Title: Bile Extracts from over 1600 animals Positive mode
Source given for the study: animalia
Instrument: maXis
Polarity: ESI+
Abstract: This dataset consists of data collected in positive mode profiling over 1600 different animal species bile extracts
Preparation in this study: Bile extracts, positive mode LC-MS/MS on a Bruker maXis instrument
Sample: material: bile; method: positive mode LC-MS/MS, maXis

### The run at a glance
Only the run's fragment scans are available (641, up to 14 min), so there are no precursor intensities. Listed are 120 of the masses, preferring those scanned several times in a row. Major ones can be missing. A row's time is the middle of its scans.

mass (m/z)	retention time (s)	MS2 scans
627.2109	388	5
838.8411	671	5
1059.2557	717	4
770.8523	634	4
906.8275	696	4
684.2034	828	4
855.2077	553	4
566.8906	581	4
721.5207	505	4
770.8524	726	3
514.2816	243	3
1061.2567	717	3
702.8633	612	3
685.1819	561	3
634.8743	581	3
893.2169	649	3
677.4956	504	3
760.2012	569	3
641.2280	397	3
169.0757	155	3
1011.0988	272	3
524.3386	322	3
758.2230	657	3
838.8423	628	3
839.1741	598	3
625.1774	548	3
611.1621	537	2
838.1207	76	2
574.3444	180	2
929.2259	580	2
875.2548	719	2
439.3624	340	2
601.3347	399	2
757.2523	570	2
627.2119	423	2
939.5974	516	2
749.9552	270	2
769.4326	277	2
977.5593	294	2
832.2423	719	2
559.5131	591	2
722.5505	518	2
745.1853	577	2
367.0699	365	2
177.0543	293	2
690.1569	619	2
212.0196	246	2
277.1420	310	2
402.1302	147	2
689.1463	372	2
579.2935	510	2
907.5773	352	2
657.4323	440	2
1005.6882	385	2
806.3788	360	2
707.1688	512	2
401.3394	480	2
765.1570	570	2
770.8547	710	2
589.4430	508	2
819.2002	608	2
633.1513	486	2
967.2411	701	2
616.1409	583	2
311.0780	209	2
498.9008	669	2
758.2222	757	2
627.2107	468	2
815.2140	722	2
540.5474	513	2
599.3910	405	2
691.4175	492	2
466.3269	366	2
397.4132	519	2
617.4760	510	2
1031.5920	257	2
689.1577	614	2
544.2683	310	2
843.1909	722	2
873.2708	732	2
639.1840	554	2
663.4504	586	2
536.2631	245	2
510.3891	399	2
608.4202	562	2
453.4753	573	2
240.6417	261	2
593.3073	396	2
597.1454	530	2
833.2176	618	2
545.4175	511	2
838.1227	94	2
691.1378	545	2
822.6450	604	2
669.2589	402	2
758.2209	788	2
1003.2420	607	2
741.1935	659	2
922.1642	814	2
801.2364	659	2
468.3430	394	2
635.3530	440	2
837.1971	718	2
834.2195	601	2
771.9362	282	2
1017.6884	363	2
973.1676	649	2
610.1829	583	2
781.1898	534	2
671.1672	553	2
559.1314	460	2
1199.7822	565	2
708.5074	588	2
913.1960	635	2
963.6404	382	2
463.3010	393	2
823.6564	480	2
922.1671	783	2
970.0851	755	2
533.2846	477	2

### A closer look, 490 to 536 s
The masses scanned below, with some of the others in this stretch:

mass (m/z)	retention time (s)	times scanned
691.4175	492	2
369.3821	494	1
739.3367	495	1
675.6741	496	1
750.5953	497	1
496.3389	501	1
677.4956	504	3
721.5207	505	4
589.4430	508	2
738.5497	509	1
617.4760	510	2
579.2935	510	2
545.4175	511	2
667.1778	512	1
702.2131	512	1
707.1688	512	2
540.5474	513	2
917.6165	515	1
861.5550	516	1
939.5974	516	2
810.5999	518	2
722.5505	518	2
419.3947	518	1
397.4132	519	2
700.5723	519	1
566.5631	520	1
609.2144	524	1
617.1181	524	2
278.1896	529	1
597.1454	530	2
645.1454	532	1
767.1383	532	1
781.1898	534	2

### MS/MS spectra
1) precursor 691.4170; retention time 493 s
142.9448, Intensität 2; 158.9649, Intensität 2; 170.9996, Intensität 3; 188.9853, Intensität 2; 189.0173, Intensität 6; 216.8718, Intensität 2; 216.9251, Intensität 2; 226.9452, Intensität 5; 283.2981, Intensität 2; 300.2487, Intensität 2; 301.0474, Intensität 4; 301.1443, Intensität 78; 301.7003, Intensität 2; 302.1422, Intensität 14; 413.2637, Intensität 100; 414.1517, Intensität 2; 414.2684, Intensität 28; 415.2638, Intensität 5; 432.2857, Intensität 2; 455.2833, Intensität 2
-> Likely formula C40H60O8 ([M+Na]+, ion C40H60NaO8+).
Assigned peaks:
- 301.1443 = C18H21O4+
- 413.2637 = C24H38NaO4+

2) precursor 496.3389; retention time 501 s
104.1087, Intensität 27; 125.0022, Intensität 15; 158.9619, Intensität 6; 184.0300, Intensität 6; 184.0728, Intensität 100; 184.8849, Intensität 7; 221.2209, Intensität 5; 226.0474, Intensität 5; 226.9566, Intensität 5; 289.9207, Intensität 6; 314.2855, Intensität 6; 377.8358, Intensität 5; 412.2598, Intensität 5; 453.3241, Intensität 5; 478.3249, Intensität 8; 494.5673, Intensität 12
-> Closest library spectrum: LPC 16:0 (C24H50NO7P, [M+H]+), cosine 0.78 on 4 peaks; too weak to name it. Formula candidates: C24H51NO7P+, score 0.77. If right, neutral C24H50NO7P, [M+H]+. Assuming C24H51NO7P+: fragments: 412.2598 C22H39NO4P+, 314.2855 C22H36N+, 226.0474 C6H13NO6P+, 184.0728 C5H15NO4P+.

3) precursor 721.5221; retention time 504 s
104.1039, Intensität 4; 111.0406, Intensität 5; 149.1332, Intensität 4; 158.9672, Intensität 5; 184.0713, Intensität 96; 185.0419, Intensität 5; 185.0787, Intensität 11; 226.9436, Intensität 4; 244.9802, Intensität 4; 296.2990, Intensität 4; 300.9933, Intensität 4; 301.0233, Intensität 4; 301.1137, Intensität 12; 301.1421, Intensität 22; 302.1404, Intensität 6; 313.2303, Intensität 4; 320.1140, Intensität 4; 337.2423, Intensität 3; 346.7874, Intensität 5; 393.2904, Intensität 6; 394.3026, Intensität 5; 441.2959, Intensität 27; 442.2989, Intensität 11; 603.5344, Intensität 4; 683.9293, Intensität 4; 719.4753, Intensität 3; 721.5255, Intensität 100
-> Best ion formula, uncertain: C41H74N2O6P+. A better scan would help confirm this.

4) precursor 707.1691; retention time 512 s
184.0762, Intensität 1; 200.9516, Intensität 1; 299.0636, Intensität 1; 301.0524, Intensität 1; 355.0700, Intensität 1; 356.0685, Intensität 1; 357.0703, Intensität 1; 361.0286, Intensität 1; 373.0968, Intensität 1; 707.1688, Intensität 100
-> Reads as siloxane background ion.

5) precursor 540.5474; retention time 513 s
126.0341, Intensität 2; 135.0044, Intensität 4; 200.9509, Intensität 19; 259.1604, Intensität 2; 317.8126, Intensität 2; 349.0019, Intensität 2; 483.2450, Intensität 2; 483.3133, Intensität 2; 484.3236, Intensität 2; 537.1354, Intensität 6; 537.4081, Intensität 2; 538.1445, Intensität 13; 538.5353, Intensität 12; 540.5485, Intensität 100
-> Reads as inorganic or metal-containing ion. A better scan would help confirm this.

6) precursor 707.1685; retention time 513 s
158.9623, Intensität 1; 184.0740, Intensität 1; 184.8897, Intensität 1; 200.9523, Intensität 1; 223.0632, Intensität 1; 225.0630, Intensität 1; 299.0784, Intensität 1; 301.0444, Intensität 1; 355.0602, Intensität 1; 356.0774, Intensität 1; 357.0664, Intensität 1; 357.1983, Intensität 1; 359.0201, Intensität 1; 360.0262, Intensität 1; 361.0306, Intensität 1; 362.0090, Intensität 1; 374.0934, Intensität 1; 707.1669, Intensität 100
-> Reads as siloxane background ion. A better scan would help confirm this.

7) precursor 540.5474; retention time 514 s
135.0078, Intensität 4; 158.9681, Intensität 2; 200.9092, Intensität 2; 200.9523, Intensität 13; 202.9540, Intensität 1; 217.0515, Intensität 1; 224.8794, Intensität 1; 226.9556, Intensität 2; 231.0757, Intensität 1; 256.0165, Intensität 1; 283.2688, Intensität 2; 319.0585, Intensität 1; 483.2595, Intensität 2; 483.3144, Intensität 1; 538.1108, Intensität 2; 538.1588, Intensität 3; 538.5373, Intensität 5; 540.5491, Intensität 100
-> Reads as inorganic or metal-containing ion. A better scan would help confirm this.

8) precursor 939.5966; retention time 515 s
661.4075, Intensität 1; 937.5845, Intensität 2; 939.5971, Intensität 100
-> Best ion formula, uncertain: C49H89NaO13P+. A better scan would help confirm this.

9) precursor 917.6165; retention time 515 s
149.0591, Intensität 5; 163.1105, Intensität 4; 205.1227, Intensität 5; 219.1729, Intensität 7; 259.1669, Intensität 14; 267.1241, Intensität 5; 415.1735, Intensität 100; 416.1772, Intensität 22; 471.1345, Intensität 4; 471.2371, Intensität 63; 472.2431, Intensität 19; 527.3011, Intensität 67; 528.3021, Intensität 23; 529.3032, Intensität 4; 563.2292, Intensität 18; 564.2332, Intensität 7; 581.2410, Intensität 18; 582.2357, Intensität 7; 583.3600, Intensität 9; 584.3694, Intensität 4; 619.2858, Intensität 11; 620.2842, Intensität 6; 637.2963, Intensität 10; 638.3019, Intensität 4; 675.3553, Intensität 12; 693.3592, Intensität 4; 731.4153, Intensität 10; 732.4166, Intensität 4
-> Best ion formula, uncertain: C56H85O10+. A better scan would help confirm this.
Assigned peaks:
- 149.0591 = C9H9O2+
- 163.1105 = C11H15O+
- 205.1227 = C13H17O2+
- 219.1729 = C15H23O+
- 415.1735 = C23H27O7+
- 471.2371 = C27H35O7+
- 527.3011 = C31H43O7+
- 563.2292 = C32H35O9+
- 583.3600 = C35H51O7+
- 619.2858 = C36H43O9+
- 637.2963 = C36H45O10+
- 675.3553 = C40H51O9+
- 731.4153 = C44H59O9+ (loss of C12H26O)
Structure candidates for C56H84O10 [M+H]+, most likely first:
- 38% CC(C)(C)c1cc(CCC(=O)OCC(CO)(COC(=O)CCc2cc(C(C)(C)C)c(O)c(C(C)(C)C)c2)COC(=O)CCc2cc(C(C)(C)C)c(O)c(C(C)(C)C)c2)cc(C(C)(C)C)c1O
- 62% other

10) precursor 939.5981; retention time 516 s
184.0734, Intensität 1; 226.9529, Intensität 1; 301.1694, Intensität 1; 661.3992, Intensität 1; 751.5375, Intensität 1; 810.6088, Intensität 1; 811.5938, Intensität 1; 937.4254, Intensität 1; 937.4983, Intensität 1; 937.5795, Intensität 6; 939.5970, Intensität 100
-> Best ion formula, uncertain: C56H84NaO10+. Another ion of the same compound would help confirm this.

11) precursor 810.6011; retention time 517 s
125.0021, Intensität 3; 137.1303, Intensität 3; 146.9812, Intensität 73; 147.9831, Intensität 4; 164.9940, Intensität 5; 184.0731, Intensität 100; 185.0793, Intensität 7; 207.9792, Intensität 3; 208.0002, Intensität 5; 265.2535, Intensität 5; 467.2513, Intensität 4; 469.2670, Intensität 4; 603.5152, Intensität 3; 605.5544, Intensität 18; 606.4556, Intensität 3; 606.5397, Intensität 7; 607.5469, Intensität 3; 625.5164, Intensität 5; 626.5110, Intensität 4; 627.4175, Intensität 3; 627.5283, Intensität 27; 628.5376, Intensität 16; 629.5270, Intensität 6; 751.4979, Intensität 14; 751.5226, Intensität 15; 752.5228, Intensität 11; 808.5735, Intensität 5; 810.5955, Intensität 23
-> Likely formula C46H84NO8P ([M+H]+, ion C46H85NO8P+). Likely class: Glycerophospholipids. A better scan would help confirm this.
Assigned peaks:
- 164.9940 = C4H6O5P+
- 184.0731 = C5H15NO4P+
- 208.0002 = C5H7NO6P+
- 265.2535 = C18H33O+
- 605.5544 = C42H71NO+•
- 628.5376 = C37H75NO4P+ (loss of C9H10O4)
- 751.5226 = C43H76O8P+ (loss of C3H9N)
- 752.5228 = C42H75NO8P+ (loss of C4H10)
- 810.5955 = C46H85NO8P+ precursor

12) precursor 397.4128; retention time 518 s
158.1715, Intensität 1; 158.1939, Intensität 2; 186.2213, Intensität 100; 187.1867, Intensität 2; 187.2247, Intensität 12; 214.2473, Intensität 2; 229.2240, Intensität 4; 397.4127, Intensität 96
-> Likely formula C25H52N2O ([M+H]+, ion C25H53N2O+). A better scan would help confirm this.
Assigned peaks:
- 186.2213 = C12H28N+
- 397.4127 = C25H53N2O+ precursor
Structure candidates for C25H52N2O [M+H]+, most likely first:
- 37% 1,3-didodecylurea, CCCCCCCCCCCCNC(=O)NCCCCCCCCCCCC
- 63% other

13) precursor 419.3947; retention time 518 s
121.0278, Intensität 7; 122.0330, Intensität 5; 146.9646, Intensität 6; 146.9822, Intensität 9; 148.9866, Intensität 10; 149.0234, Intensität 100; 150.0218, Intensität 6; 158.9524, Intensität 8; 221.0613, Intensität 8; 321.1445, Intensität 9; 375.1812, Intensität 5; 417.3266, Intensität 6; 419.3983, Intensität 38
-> Appears at about the same time as scan 12, and together they fit one molecule, C25H52N2O, as [M+H]+ there and [M+Na]+ here. So this ion is probably C25H52N2NaO+.

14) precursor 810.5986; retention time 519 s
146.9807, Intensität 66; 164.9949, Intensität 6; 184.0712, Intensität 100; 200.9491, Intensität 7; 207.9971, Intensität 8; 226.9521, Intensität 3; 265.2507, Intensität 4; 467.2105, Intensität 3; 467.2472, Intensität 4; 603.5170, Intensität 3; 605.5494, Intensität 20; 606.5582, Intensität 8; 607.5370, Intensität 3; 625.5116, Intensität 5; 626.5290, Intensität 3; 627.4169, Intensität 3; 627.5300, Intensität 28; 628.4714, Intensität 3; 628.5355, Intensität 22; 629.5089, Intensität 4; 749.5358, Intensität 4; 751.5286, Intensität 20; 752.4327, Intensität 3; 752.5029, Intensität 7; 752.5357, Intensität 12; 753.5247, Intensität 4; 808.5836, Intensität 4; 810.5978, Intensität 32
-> Ion formula C46H85NO8P+; adduct and structure open. A better scan would help confirm this.

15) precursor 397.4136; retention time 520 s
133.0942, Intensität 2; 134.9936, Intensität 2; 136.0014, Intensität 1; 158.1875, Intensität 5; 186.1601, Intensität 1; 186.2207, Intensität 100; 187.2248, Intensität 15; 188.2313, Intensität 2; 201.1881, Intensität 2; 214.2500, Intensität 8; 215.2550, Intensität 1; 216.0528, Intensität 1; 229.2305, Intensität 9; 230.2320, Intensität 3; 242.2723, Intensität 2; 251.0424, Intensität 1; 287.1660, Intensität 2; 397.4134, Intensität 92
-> Likely formula C25H52N2O ([M+H]+, ion C25H53N2O+). A better scan would help confirm this.
Assigned peaks:
- 186.2207 = C12H28N+
- 397.4134 = C25H53N2O+ precursor
Structure candidates for C25H52N2O [M+H]+, most likely first:
- 37% 1,3-didodecylurea, CCCCCCCCCCCCNC(=O)NCCCCCCCCCCCC
- 63% other

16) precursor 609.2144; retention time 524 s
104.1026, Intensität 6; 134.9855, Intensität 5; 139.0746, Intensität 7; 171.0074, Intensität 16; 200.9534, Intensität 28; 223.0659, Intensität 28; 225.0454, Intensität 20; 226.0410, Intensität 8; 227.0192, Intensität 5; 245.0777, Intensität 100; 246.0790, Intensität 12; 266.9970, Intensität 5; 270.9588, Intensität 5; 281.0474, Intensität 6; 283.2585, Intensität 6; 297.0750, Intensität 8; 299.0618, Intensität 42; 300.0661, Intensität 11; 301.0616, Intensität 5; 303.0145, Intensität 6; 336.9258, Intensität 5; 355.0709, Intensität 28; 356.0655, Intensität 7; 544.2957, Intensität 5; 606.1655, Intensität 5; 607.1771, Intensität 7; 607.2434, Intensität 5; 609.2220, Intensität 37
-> Reads as siloxane background ion.

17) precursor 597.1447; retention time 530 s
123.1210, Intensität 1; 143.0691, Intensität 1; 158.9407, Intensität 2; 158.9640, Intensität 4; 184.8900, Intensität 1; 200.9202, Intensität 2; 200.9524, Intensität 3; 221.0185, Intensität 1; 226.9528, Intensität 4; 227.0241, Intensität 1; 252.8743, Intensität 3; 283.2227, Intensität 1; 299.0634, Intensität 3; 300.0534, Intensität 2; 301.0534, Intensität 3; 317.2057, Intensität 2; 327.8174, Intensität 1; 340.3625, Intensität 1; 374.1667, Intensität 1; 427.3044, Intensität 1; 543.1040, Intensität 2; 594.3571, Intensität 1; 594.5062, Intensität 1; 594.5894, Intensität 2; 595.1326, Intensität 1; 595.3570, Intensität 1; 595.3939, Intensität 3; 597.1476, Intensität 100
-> Reads as siloxane background ion. A better scan would help confirm this.

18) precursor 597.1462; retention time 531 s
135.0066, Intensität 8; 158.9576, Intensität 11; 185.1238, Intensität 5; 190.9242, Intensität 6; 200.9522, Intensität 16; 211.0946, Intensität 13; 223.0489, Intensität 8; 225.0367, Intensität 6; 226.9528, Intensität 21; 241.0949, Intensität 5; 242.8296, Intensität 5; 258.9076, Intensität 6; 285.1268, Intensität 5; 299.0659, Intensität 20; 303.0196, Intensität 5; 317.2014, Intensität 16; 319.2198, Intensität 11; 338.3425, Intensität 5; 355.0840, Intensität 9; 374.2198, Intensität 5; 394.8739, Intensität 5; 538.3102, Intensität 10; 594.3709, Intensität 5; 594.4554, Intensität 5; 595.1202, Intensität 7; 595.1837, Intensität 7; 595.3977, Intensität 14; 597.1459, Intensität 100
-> Reads as siloxane background ion. A better scan would help confirm this.

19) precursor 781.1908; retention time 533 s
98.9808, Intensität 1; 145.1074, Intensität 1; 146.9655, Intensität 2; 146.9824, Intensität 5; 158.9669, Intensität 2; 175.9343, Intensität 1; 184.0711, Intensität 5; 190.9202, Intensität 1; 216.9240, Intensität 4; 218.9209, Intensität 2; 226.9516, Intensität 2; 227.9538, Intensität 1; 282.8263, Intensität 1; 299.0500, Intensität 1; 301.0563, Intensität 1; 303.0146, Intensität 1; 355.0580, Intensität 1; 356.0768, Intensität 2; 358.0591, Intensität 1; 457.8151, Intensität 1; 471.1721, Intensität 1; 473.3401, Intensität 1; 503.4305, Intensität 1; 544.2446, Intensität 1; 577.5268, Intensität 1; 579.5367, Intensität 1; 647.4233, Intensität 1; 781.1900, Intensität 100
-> Reads as siloxane background ion. A better scan would help confirm this.

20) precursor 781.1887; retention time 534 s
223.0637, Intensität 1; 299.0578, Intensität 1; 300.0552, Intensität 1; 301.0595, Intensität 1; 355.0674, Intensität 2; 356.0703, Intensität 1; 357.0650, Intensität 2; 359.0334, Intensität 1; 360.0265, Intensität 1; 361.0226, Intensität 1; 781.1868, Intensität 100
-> Reads as siloxane background ion.

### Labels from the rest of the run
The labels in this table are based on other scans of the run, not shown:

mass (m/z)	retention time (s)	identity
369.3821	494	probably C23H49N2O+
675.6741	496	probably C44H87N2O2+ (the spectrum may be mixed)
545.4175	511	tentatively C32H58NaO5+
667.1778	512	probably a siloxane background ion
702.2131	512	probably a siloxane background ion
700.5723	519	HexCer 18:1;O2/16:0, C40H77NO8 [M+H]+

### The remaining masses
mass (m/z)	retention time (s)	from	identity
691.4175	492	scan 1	probably C40H60O8 [M+Na]+
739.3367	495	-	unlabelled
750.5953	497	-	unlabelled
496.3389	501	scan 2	unlabelled
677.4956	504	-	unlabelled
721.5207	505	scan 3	tentatively C41H74N2O6P+
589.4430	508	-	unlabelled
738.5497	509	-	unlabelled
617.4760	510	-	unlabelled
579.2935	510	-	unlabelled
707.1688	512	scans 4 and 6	probably a siloxane background ion
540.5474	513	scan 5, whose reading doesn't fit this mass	unlabelled
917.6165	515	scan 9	tentatively C56H85O10+
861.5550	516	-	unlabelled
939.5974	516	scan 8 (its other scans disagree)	tentatively C49H89NaO13P+
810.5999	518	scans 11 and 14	probably C46H84NO8P [M+H]+
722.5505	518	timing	probably [M+Na]+ of the molecule that gives 700.5723 (HexCer 18:1;O2/16:0)
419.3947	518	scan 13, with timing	probably [M+Na]+ of the molecule that gives 397.4132 (C25H52N2O)
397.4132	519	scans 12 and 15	probably C25H52N2O [M+H]+
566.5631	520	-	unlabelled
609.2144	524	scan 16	probably a siloxane background ion
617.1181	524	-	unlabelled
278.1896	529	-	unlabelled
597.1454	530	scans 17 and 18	probably a siloxane background ion
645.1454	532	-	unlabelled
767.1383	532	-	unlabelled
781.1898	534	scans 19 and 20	probably a siloxane background ion

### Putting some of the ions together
- At 519 s, 2 masses probably come from one molecule, C25H52N2O: 397.4132 [M+H]+ and 419.3947 [M+Na]+.
- At 519 s, 2 masses probably come from one molecule, HexCer 18:1;O2/16:0 (C40H77NO8): 700.5723 [M+H]+ and 722.5505 [M+Na]+.